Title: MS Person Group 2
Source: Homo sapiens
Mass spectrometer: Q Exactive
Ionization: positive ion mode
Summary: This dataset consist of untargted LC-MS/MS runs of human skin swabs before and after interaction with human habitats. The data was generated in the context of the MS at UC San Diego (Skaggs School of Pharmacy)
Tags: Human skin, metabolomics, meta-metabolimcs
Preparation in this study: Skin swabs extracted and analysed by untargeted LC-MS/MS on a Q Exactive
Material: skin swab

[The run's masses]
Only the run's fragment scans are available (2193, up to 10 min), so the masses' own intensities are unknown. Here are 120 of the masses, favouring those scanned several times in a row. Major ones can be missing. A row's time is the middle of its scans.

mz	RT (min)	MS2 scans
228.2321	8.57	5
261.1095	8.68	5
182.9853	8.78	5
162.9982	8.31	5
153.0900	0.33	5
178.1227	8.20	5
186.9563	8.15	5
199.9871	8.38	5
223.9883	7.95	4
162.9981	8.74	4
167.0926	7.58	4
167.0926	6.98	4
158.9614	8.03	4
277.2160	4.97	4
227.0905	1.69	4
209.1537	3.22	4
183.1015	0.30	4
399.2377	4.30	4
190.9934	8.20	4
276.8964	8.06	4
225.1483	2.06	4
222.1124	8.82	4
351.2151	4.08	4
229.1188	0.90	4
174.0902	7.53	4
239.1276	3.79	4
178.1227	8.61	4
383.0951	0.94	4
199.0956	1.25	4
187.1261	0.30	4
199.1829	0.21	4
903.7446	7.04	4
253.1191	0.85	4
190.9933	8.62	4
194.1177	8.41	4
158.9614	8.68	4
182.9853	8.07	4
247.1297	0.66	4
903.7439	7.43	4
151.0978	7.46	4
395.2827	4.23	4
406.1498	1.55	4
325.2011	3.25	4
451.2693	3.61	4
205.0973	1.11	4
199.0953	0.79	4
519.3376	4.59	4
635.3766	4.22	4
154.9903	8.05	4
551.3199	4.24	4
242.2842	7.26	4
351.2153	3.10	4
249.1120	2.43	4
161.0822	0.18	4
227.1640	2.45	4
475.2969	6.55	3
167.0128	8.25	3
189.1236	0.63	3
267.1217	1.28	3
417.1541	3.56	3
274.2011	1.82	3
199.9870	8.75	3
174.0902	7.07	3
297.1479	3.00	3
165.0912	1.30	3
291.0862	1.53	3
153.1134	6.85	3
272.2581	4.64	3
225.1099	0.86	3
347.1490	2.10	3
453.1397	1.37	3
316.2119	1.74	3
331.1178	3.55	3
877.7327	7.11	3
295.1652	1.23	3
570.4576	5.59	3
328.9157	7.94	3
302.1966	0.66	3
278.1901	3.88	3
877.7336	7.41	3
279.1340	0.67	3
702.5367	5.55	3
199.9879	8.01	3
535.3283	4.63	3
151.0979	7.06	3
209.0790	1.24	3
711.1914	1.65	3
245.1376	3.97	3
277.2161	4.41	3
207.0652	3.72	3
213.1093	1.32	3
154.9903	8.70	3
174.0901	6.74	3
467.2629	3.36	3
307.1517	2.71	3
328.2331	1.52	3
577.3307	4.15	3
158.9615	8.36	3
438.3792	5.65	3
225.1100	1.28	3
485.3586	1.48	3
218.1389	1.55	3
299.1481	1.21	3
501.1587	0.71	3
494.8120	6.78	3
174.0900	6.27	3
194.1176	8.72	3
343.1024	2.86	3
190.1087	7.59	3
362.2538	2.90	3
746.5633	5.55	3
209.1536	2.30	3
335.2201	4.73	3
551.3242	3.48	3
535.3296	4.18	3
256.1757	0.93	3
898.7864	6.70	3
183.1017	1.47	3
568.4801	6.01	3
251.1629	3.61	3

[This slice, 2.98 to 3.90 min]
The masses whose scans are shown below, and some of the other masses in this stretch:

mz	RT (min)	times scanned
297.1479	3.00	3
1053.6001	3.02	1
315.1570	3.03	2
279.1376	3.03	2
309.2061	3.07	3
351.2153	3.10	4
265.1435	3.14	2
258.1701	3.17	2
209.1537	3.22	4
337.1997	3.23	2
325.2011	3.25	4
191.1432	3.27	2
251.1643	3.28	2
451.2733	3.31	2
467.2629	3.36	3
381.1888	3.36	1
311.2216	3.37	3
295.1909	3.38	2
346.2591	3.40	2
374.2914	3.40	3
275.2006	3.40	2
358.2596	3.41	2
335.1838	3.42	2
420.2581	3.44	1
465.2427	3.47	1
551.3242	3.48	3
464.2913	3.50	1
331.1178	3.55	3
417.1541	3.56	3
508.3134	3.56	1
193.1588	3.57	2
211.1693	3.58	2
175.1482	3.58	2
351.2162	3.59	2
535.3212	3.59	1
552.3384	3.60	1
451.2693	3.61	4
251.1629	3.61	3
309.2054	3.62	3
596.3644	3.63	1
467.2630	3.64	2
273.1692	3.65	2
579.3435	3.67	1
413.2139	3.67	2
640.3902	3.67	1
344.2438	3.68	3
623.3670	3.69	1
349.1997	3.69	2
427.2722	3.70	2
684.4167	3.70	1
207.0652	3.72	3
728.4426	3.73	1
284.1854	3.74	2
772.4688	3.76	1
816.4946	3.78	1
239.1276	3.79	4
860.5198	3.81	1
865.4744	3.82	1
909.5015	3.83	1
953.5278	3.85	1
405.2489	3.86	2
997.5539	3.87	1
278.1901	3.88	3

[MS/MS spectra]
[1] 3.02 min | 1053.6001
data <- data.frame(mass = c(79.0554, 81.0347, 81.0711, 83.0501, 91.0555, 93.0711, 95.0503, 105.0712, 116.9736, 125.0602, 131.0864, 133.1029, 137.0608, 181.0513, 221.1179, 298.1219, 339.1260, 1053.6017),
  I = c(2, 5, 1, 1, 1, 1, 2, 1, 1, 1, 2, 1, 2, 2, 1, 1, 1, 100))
Small ions: 131.0864 C10H11+, 125.0602 C7H9O2+.

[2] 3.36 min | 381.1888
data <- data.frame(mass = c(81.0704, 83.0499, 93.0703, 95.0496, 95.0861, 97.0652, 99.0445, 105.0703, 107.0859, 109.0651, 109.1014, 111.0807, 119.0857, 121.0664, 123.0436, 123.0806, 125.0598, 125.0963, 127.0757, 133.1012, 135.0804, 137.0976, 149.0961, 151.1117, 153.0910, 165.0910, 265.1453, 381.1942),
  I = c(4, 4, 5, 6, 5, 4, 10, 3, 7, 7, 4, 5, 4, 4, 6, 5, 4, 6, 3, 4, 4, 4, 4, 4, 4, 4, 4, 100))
Small ions: 151.1117 C10H15O+, 149.0961 C10H13O+, 133.1012 C10H13+, 127.0757 C7H11O2+, 125.0598 C7H9O2+, 119.0857 C9H11+, 111.0807 C7H11O+, 109.1014 C8H13+, 109.0651 C7H9O+, 107.0859 C8H11+, 105.0703 C8H9+, 99.0445 C5H7O2+, 97.0652 C6H9O+, 95.0861 C7H11+, 95.0496 C6H7O+, 93.0703 C7H9+, 83.0499 C5H7O+, 81.0704 C6H9+. Candidate ion formulas, none certain: C18H30NaO7+, score 0.11. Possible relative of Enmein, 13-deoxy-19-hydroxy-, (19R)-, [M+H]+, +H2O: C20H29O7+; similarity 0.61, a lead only.

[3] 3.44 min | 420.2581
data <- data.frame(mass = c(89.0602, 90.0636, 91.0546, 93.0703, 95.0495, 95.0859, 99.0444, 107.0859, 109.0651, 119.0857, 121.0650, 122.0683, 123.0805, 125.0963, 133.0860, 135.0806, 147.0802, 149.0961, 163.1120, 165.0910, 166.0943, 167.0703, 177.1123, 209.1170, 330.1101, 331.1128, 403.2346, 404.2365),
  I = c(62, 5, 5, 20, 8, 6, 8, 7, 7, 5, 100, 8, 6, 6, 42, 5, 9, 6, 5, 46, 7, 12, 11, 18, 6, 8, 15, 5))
[M+NH4]+ of C20H34O8, probably OCCOCCOCCOCCOCCOCCOCCOc1ccccc1. Estimated probability 0.76. Likely class: Phenol ethers.
Candidates for C20H34O8 [M+NH4]+, with the chance of each:
  OCCOCCOCCOCCOCCOCCOCCOc1ccccc1, p=76%
  not listed, p=24%
Peak formulas, by exact mass:
  403.2346 = C20H35O8+ loss of NH3
  209.1170 = C12H17O3+
  177.1123 = C8H17O4+
  167.0703 = C9H11O3+
  165.0910 = C10H13O2+
  163.1120 = C11H15O+
  149.0961 = C10H13O+
  147.0802 = C10H11O+
  133.0860 = C6H13O3+
  121.0650 = C8H9O+
  119.0857 = C9H11+
  109.0651 = C7H9O+
  107.0859 = C8H11+
  99.0444 = C5H7O2+
  95.0859 = C7H11+
  95.0495 = C6H7O+
  93.0703 = C7H9+
  91.0546 = C7H7+
  89.0602 = C4H9O2+

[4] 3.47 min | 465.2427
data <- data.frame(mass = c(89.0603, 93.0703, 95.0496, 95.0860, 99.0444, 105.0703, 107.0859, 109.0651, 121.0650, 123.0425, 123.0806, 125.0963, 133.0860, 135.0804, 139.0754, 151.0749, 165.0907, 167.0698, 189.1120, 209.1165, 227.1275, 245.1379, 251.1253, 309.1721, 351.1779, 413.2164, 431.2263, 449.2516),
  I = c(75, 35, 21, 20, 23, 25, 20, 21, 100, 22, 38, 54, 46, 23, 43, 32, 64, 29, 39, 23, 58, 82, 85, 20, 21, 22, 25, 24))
Small ions: 133.0860 C6H13O3+, 121.0650 C8H9O+, 109.0651 C7H9O+, 107.0859 C8H11+, 105.0703 C8H9+, 99.0444 C5H7O2+, 95.0860 C7H11+, 95.0496 C6H7O+, 93.0703 C7H9+, 89.0603 C4H9O2+.

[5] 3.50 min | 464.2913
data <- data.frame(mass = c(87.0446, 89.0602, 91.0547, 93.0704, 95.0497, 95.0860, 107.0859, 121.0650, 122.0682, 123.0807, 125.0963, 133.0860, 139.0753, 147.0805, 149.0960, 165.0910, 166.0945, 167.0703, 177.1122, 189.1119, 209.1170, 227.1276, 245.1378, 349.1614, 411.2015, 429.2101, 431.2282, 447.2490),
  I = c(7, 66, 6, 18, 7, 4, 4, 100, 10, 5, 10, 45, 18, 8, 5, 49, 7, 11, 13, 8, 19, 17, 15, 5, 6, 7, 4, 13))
Small ions: 133.0860 C6H13O3+, 121.0650 C8H9O+, 95.0497 C6H7O+, 93.0704 C7H9+, 91.0547 C7H7+, 89.0602 C4H9O2+, 87.0446 C4H7O2+.

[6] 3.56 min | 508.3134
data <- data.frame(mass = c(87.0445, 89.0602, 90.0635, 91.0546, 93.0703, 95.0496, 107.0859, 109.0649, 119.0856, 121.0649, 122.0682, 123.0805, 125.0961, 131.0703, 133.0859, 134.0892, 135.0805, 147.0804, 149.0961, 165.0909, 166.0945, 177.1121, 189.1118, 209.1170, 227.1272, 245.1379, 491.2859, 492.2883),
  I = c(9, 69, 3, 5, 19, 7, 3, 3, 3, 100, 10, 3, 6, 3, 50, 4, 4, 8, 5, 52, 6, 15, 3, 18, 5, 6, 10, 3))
[M+NH4]+ of C24H42O10, probably OCCOCCOCCOCCOCCOCCOCCOCCOCCOc1ccccc1. Estimated probability 0.75. Likely class: Phenol ethers.
Candidates for C24H42O10 [M+NH4]+, with the chance of each:
  OCCOCCOCCOCCOCCOCCOCCOCCOCCOc1ccccc1, p=75%
  not listed, p=25%
Peak formulas, by exact mass:
  491.2859 = C24H43O10+ loss of NH3
  245.1379 = C12H21O5+
  227.1272 = C12H19O4+
  209.1170 = C12H17O3+
  177.1121 = C8H17O4+
  165.0909 = C10H13O2+
  149.0961 = C10H13O+
  147.0804 = C10H11O+
  133.0859 = C6H13O3+
  121.0649 = C8H9O+
  95.0496 = C6H7O+
  93.0703 = C7H9+
  91.0546 = C7H7+
  89.0602 = C4H9O2+
  87.0445 = C4H7O2+

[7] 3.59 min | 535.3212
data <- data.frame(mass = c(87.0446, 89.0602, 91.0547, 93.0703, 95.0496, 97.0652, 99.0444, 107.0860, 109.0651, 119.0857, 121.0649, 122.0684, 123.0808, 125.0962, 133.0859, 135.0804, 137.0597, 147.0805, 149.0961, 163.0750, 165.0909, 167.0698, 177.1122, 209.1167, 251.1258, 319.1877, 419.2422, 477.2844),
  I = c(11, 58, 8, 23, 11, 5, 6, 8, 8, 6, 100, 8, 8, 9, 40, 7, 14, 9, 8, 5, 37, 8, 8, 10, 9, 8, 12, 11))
Small ions: 149.0961 C10H13O+, 133.0859 C6H13O3+, 121.0649 C8H9O+, 119.0857 C9H11+, 109.0651 C7H9O+, 107.0860 C8H11+, 99.0444 C5H7O2+, 97.0652 C6H9O+, 95.0496 C6H7O+, 93.0703 C7H9+, 91.0547 C7H7+, 89.0602 C4H9O2+, 87.0446 C4H7O2+. Candidate ion formulas, none certain: C25H47N2O10+, score 0.16.

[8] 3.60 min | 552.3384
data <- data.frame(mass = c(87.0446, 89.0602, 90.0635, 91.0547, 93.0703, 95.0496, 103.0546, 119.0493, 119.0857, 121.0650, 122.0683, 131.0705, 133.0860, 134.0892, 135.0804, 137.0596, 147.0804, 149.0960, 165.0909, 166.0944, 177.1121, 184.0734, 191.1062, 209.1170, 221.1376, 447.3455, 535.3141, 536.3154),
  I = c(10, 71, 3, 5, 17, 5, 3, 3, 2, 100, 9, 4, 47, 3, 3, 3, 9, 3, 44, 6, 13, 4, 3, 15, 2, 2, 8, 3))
[M+NH4]+ of C26H46O11, probably OCCOCCOCCOCCOCCOCCOCCOCCOCCOCCOc1ccccc1. Estimated probability 0.74. Likely class: Phenol ethers.
Candidates for C26H46O11 [M+NH4]+, with the chance of each:
  OCCOCCOCCOCCOCCOCCOCCOCCOCCOCCOc1ccccc1, p=74%
  not listed, p=26%
Peak formulas, by exact mass:
  535.3141 = C26H47O11+ loss of NH3
  209.1170 = C12H17O3+
  177.1121 = C8H17O4+
  165.0909 = C10H13O2+
  147.0804 = C10H11O+
  133.0860 = C6H13O3+
  121.0650 = C8H9O+
  95.0496 = C6H7O+
  93.0703 = C7H9+
  91.0547 = C7H7+
  89.0602 = C4H9O2+
  87.0446 = C4H7O2+

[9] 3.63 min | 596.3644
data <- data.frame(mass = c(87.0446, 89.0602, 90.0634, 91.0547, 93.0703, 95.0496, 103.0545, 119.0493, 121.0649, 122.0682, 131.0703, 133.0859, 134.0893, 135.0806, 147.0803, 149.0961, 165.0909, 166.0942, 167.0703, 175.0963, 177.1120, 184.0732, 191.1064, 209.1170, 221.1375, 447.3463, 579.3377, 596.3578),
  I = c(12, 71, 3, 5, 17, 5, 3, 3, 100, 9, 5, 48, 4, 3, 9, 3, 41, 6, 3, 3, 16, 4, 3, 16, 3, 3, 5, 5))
[M+NH4]+ of C28H50O12, probably OCCOCCOCCOCCOCCOCCOCCOCCOCCOCCOCCOc1ccccc1. Estimated probability 0.77. Likely class: Phenol ethers.
Candidates for C28H50O12 [M+NH4]+, with the chance of each:
  OCCOCCOCCOCCOCCOCCOCCOCCOCCOCCOCCOc1ccccc1, p=77%
  not listed, p=23%
Peak formulas, by exact mass:
  596.3578 = C28H54NO12+ precursor
  579.3377 = C28H51O12+ loss of NH3
  209.1170 = C12H17O3+
  177.1120 = C8H17O4+
  165.0909 = C10H13O2+
  147.0803 = C10H11O+
  133.0859 = C6H13O3+
  131.0703 = C6H11O3+
  121.0649 = C8H9O+
  95.0496 = C6H7O+
  93.0703 = C7H9+
  91.0547 = C7H7+
  89.0602 = C4H9O2+
  87.0446 = C4H7O2+

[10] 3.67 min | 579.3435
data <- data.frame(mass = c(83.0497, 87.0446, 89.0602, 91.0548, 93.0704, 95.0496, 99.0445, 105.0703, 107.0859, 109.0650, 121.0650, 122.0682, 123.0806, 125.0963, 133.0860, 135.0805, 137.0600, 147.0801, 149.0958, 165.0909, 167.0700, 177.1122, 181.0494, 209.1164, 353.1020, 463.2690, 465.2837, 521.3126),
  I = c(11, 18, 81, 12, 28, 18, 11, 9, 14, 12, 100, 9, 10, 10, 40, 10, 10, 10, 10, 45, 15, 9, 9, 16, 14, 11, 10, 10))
Small ions: 133.0860 C6H13O3+, 121.0650 C8H9O+, 109.0650 C7H9O+, 107.0859 C8H11+, 105.0703 C8H9+, 99.0445 C5H7O2+, 95.0496 C6H7O+, 93.0704 C7H9+, 91.0548 C7H7+, 89.0602 C4H9O2+, 87.0446 C4H7O2+, 83.0497 C5H7O+.

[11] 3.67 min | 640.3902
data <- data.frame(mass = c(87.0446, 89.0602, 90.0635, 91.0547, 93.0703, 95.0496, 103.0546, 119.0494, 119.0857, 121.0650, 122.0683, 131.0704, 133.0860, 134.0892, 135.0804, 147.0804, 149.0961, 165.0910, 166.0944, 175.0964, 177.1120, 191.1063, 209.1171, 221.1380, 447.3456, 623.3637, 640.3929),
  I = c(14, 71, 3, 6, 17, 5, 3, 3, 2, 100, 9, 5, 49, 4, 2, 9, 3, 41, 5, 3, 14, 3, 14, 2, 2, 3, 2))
[M+NH4]+ of C30H54O13, probably OCCOCCOCCOCCOCCOCCOCCOCCOCCOCCOCCOCCOc1ccccc1. Estimated probability 0.75. Likely class: Phenol ethers.
Candidates for C30H54O13 [M+NH4]+, with the chance of each:
  OCCOCCOCCOCCOCCOCCOCCOCCOCCOCCOCCOCCOc1ccccc1, p=75%
  not listed, p=25%
Peak formulas, by exact mass:
  640.3929 = C30H58NO13+ precursor
  209.1171 = C12H17O3+
  177.1120 = C8H17O4+
  165.0910 = C10H13O2+
  147.0804 = C10H11O+
  133.0860 = C6H13O3+
  131.0704 = C6H11O3+
  121.0650 = C8H9O+
  95.0496 = C6H7O+
  93.0703 = C7H9+
  91.0547 = C7H7+
  89.0602 = C4H9O2+
  87.0446 = C4H7O2+

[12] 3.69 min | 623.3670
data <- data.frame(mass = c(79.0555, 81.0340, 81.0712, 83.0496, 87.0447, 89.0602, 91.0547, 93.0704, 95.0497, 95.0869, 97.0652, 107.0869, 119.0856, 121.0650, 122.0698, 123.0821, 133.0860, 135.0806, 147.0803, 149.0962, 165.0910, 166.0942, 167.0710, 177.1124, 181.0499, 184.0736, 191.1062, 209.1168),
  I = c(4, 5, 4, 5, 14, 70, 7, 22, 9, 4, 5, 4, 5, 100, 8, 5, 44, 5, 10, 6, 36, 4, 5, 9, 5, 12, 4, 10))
Tentatively OCCOCCOCCOCCOCCOCCOCCOCCOCCOCCOCCOCCOc1ccccc1 (C30H54O13, [M+H]+). Estimated probability 0.69. Likely class: Phenol ethers.
Candidates for C30H54O13 [M+H]+, with the chance of each:
  OCCOCCOCCOCCOCCOCCOCCOCCOCCOCCOCCOCCOc1ccccc1, p=69%
  not listed, p=31%
Peak formulas, by exact mass:
  209.1168 = C12H17O3+
  181.0499 = C9H9O4+
  177.1124 = C8H17O4+
  167.0710 = C9H11O3+
  165.0910 = C10H13O2+
  149.0962 = C10H13O+
  147.0803 = C10H11O+
  133.0860 = C6H13O3+
  121.0650 = C8H9O+
  119.0856 = C9H11+
  97.0652 = C6H9O+
  95.0497 = C6H7O+
  93.0704 = C7H9+
  91.0547 = C7H7+
  89.0602 = C4H9O2+
  87.0447 = C4H7O2+
  83.0496 = C5H7O+
  81.0340 = C5H5O+

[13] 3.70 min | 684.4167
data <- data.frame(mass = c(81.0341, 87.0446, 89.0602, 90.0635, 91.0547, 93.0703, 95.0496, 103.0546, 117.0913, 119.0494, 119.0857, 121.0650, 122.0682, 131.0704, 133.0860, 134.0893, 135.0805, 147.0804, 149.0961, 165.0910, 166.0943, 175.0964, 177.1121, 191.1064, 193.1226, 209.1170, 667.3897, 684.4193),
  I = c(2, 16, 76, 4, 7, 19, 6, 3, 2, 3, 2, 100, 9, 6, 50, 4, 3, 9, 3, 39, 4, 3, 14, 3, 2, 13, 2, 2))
Tentatively OCCOCCOCCOCCOCCOCCOCCOCCOCCOCCOCCOCCOCCOc1ccccc1 (C32H58O14, [M+NH4]+). Estimated probability 0.61. Likely class: Phenol ethers.
Candidates for C32H58O14 [M+NH4]+, with the chance of each:
  OCCOCCOCCOCCOCCOCCOCCOCCOCCOCCOCCOCCOCCOc1ccccc1, p=61%
  not listed, p=39%
Peak formulas, by exact mass:
  684.4193 = C32H62NO14+ precursor
  209.1170 = C12H17O3+
  177.1121 = C8H17O4+
  165.0910 = C10H13O2+
  147.0804 = C10H11O+
  133.0860 = C6H13O3+
  131.0704 = C6H11O3+
  121.0650 = C8H9O+
  95.0496 = C6H7O+
  93.0703 = C7H9+
  91.0547 = C7H7+
  89.0602 = C4H9O2+
  87.0446 = C4H7O2+

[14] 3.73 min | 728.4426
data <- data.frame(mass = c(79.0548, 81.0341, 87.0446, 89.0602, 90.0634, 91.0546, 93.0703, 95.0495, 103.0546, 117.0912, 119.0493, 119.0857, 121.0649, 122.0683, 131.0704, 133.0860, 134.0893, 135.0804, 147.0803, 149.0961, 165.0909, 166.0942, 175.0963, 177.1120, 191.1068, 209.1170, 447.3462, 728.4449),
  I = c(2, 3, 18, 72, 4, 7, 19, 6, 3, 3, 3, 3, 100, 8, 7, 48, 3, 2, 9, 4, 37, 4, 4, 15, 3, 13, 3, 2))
Tentatively OCCOCCOCCOCCOCCOCCOCCOCCOCCOCCOCCOCCOCCOCCOc1ccccc1 (C34H62O15, [M+NH4]+). Estimated probability 0.64. Likely class: Phenol ethers.
Candidates for C34H62O15 [M+NH4]+, with the chance of each:
  OCCOCCOCCOCCOCCOCCOCCOCCOCCOCCOCCOCCOCCOCCOc1ccccc1, p=64%
  not listed, p=36%
Peak formulas, by exact mass:
  728.4449 = C34H66NO15+ precursor
  209.1170 = C12H17O3+
  177.1120 = C8H17O4+
  165.0909 = C10H13O2+
  147.0803 = C10H11O+
  133.0860 = C6H13O3+
  131.0704 = C6H11O3+
  121.0649 = C8H9O+
  95.0495 = C6H7O+
  93.0703 = C7H9+
  91.0546 = C7H7+
  89.0602 = C4H9O2+
  87.0446 = C4H7O2+

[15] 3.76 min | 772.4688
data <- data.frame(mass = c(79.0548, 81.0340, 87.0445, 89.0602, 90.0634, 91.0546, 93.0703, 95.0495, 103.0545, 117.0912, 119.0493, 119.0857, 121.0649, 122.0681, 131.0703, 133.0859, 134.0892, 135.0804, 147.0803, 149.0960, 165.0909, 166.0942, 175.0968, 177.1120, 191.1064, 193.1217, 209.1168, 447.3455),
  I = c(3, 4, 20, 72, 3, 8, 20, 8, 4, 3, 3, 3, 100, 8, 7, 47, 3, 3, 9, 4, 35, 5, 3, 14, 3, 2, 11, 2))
[M+NH4]+ of C36H66O16, probably OCCOCCOCCOCCOCCOCCOCCOCCOCCOCCOCCOCCOCCOCCOCCOc1ccccc1. Estimated probability 0.72. Likely class: Phenol ethers.
Candidates for C36H66O16 [M+NH4]+, with the chance of each:
  OCCOCCOCCOCCOCCOCCOCCOCCOCCOCCOCCOCCOCCOCCOCCOc1ccccc1, p=72%
  not listed, p=28%
Peak formulas, by exact mass:
  209.1168 = C12H17O3+
  177.1120 = C8H17O4+
  165.0909 = C10H13O2+
  147.0803 = C10H11O+
  133.0859 = C6H13O3+
  131.0703 = C6H11O3+
  121.0649 = C8H9O+
  95.0495 = C6H7O+
  93.0703 = C7H9+
  91.0546 = C7H7+
  89.0602 = C4H9O2+
  87.0445 = C4H7O2+
  81.0340 = C5H5O+

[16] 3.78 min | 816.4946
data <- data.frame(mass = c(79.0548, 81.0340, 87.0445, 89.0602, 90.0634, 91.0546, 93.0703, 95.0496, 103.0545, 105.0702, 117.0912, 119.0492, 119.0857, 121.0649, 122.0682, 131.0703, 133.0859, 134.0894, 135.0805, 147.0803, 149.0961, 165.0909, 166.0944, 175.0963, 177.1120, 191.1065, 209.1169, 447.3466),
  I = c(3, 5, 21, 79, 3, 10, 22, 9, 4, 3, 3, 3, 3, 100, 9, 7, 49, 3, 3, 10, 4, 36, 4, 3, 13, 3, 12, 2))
Likely formula C38H70O17 ([M+NH4]+, ion C38H74NO17+). Estimated probability 0.75.
Candidates for C38H70O17 [M+NH4]+, with the chance of each:
  OCCOCCOCCOCCOCCOCCOCCOCCOCCOCCOCCOCCOCCOCCOCCOCCOc1ccccc1 (in silico), p=21%
  not listed, p=79%
Peak formulas, by exact mass:
  209.1169 = C12H17O3+
  177.1120 = C8H17O4+
  165.0909 = C10H13O2+
  149.0961 = C10H13O+
  147.0803 = C10H11O+
  133.0859 = C6H13O3+
  131.0703 = C6H11O3+
  121.0649 = C8H9O+
  95.0496 = C6H7O+
  93.0703 = C7H9+
  91.0546 = C7H7+
  89.0602 = C4H9O2+
  87.0445 = C4H7O2+
  81.0340 = C5H5O+

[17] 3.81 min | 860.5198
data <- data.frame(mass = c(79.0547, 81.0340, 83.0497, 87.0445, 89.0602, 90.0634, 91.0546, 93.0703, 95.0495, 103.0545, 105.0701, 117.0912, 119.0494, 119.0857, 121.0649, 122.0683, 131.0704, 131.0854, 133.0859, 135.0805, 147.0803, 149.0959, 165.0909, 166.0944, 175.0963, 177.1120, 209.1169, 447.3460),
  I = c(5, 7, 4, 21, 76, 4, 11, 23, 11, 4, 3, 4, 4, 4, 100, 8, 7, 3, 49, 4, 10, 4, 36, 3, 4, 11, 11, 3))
Small ions: 133.0859 C6H13O3+, 131.0704 C6H11O3+, 121.0649 C8H9O+, 95.0495 C6H7O+, 93.0703 C7H9+, 91.0546 C7H7+, 89.0602 C4H9O2+, 87.0445 C4H7O2+, 81.0340 C5H5O+.

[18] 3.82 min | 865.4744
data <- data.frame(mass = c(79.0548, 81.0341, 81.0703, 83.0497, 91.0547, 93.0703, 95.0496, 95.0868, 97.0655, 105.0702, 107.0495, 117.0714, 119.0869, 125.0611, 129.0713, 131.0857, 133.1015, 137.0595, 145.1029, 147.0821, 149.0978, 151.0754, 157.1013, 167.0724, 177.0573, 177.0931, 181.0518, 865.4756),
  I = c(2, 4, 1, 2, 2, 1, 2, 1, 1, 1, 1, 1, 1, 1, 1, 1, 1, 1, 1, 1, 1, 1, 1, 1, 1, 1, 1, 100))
Small ions: 157.1013 C12H13+, 133.1015 C10H13+, 131.0857 C10H11+, 107.0495 C7H7O+, 105.0702 C8H9+, 97.0655 C6H9O+, 95.0496 C6H7O+, 93.0703 C7H9+, 91.0547 C7H7+, 83.0497 C5H7O+, 81.0703 C6H9+, 81.0341 C5H5O+, 79.0548 C6H7+.

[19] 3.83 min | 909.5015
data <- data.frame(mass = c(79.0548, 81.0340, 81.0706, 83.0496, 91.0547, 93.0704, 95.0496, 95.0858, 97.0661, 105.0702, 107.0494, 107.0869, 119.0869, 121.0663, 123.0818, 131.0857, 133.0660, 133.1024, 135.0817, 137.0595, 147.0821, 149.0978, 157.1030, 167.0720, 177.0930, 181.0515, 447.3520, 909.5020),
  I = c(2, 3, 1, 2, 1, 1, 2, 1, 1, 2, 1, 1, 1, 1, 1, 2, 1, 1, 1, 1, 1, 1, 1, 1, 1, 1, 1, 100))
Small ions: 131.0857 C10H11+, 107.0494 C7H7O+, 105.0702 C8H9+, 95.0858 C7H11+, 95.0496 C6H7O+, 93.0704 C7H9+, 91.0547 C7H7+, 83.0496 C5H7O+, 81.0706 C6H9+, 81.0340 C5H5O+, 79.0548 C6H7+.

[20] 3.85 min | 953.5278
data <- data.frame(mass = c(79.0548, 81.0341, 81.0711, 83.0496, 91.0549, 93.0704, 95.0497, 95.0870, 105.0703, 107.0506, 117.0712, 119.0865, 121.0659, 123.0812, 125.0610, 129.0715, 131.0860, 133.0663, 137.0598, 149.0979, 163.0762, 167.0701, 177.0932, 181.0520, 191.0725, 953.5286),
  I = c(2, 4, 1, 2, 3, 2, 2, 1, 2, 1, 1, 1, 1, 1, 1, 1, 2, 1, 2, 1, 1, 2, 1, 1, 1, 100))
Ion formula probably C46H81O20+.
Peak formulas, by exact mass:
  953.5286 = C46H81O20+ precursor
  167.0701 = C9H11O3+
  163.0762 = C10H11O2+
  137.0598 = C8H9O2+
  131.0860 = C10H11+
  119.0865 = C9H11+
  105.0703 = C8H9+
  95.0497 = C6H7O+
  93.0704 = C7H9+
  91.0549 = C7H7+
  83.0496 = C5H7O+
  81.0341 = C5H5O+
  79.0548 = C6H7+

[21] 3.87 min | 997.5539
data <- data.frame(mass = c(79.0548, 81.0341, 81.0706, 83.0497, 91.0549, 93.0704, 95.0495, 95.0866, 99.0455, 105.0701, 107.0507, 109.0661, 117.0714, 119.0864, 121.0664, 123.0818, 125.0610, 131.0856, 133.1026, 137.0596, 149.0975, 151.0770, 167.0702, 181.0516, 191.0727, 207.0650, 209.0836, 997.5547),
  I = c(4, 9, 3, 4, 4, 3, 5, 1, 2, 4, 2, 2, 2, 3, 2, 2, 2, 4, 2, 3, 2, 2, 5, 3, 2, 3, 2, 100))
Small ions: 131.0856 C10H11+, 105.0701 C8H9+, 95.0495 C6H7O+, 93.0704 C7H9+, 91.0549 C7H7+, 83.0497 C5H7O+, 81.0706 C6H9+, 81.0341 C5H5O+, 79.0548 C6H7+.

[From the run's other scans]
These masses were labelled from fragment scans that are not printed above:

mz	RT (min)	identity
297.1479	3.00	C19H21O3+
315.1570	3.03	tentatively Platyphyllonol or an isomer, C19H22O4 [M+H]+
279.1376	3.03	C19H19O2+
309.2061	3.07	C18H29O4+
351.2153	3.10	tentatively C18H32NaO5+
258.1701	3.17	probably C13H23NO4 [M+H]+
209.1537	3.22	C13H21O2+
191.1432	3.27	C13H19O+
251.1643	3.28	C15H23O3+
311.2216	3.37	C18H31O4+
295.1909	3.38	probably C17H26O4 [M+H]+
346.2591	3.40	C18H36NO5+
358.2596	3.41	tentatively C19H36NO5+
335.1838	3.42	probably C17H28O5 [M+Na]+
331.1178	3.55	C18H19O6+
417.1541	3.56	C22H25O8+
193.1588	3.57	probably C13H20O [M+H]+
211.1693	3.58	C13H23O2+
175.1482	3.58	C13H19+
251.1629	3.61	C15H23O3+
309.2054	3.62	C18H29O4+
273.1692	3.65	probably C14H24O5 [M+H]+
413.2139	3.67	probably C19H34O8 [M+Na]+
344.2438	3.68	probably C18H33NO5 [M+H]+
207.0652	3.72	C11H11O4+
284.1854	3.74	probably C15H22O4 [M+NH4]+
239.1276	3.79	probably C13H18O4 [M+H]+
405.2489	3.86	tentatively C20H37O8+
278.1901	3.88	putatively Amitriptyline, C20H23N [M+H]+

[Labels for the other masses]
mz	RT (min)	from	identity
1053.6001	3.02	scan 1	unassigned
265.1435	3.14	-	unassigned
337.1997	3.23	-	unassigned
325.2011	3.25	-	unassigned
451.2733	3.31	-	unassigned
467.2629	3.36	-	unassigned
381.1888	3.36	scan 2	unassigned
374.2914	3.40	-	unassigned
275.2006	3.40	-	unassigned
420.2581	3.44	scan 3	likely OCCOCCOCCOCCOCCOCCOCCOc1ccccc1, C20H34O8 [M+NH4]+, usually a lab contaminant
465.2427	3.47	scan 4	unassigned
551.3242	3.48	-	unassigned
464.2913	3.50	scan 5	unassigned
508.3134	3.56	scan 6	likely OCCOCCOCCOCCOCCOCCOCCOCCOCCOc1ccccc1, C24H42O10 [M+NH4]+, usually a lab contaminant
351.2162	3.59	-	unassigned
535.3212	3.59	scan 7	unassigned
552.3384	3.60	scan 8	likely OCCOCCOCCOCCOCCOCCOCCOCCOCCOCCOc1ccccc1, C26H46O11 [M+NH4]+, usually a lab contaminant
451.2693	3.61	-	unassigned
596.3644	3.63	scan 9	likely OCCOCCOCCOCCOCCOCCOCCOCCOCCOCCOCCOc1ccccc1, C28H50O12 [M+NH4]+, usually a lab contaminant
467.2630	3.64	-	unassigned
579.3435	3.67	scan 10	unassigned
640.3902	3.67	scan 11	likely OCCOCCOCCOCCOCCOCCOCCOCCOCCOCCOCCOCCOc1ccccc1, C30H54O13 [M+NH4]+, usually a lab contaminant
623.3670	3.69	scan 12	tentatively OCCOCCOCCOCCOCCOCCOCCOCCOCCOCCOCCOCCOc1ccccc1, C30H54O13 [M+H]+, usually a lab contaminant
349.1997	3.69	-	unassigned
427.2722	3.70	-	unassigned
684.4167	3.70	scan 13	tentatively OCCOCCOCCOCCOCCOCCOCCOCCOCCOCCOCCOCCOCCOc1ccccc1, C32H58O14 [M+NH4]+, usually a lab contaminant
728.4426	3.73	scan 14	tentatively OCCOCCOCCOCCOCCOCCOCCOCCOCCOCCOCCOCCOCCOCCOc1ccccc1, C34H62O15 [M+NH4]+, usually a lab contaminant
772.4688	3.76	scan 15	likely OCCOCCOCCOCCOCCOCCOCCOCCOCCOCCOCCOCCOCCOCCOCCOc1ccccc1, C36H66O16 [M+NH4]+, usually a lab contaminant
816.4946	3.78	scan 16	probably C38H70O17 [M+NH4]+, in a PEG-type series, so probably a contaminant
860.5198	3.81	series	probably a PEG-type polymer or detergent, one of a series with steps of C2H4O
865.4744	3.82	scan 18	unassigned
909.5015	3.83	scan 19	unassigned
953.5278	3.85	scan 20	tentatively C46H81O20+
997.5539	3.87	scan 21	unassigned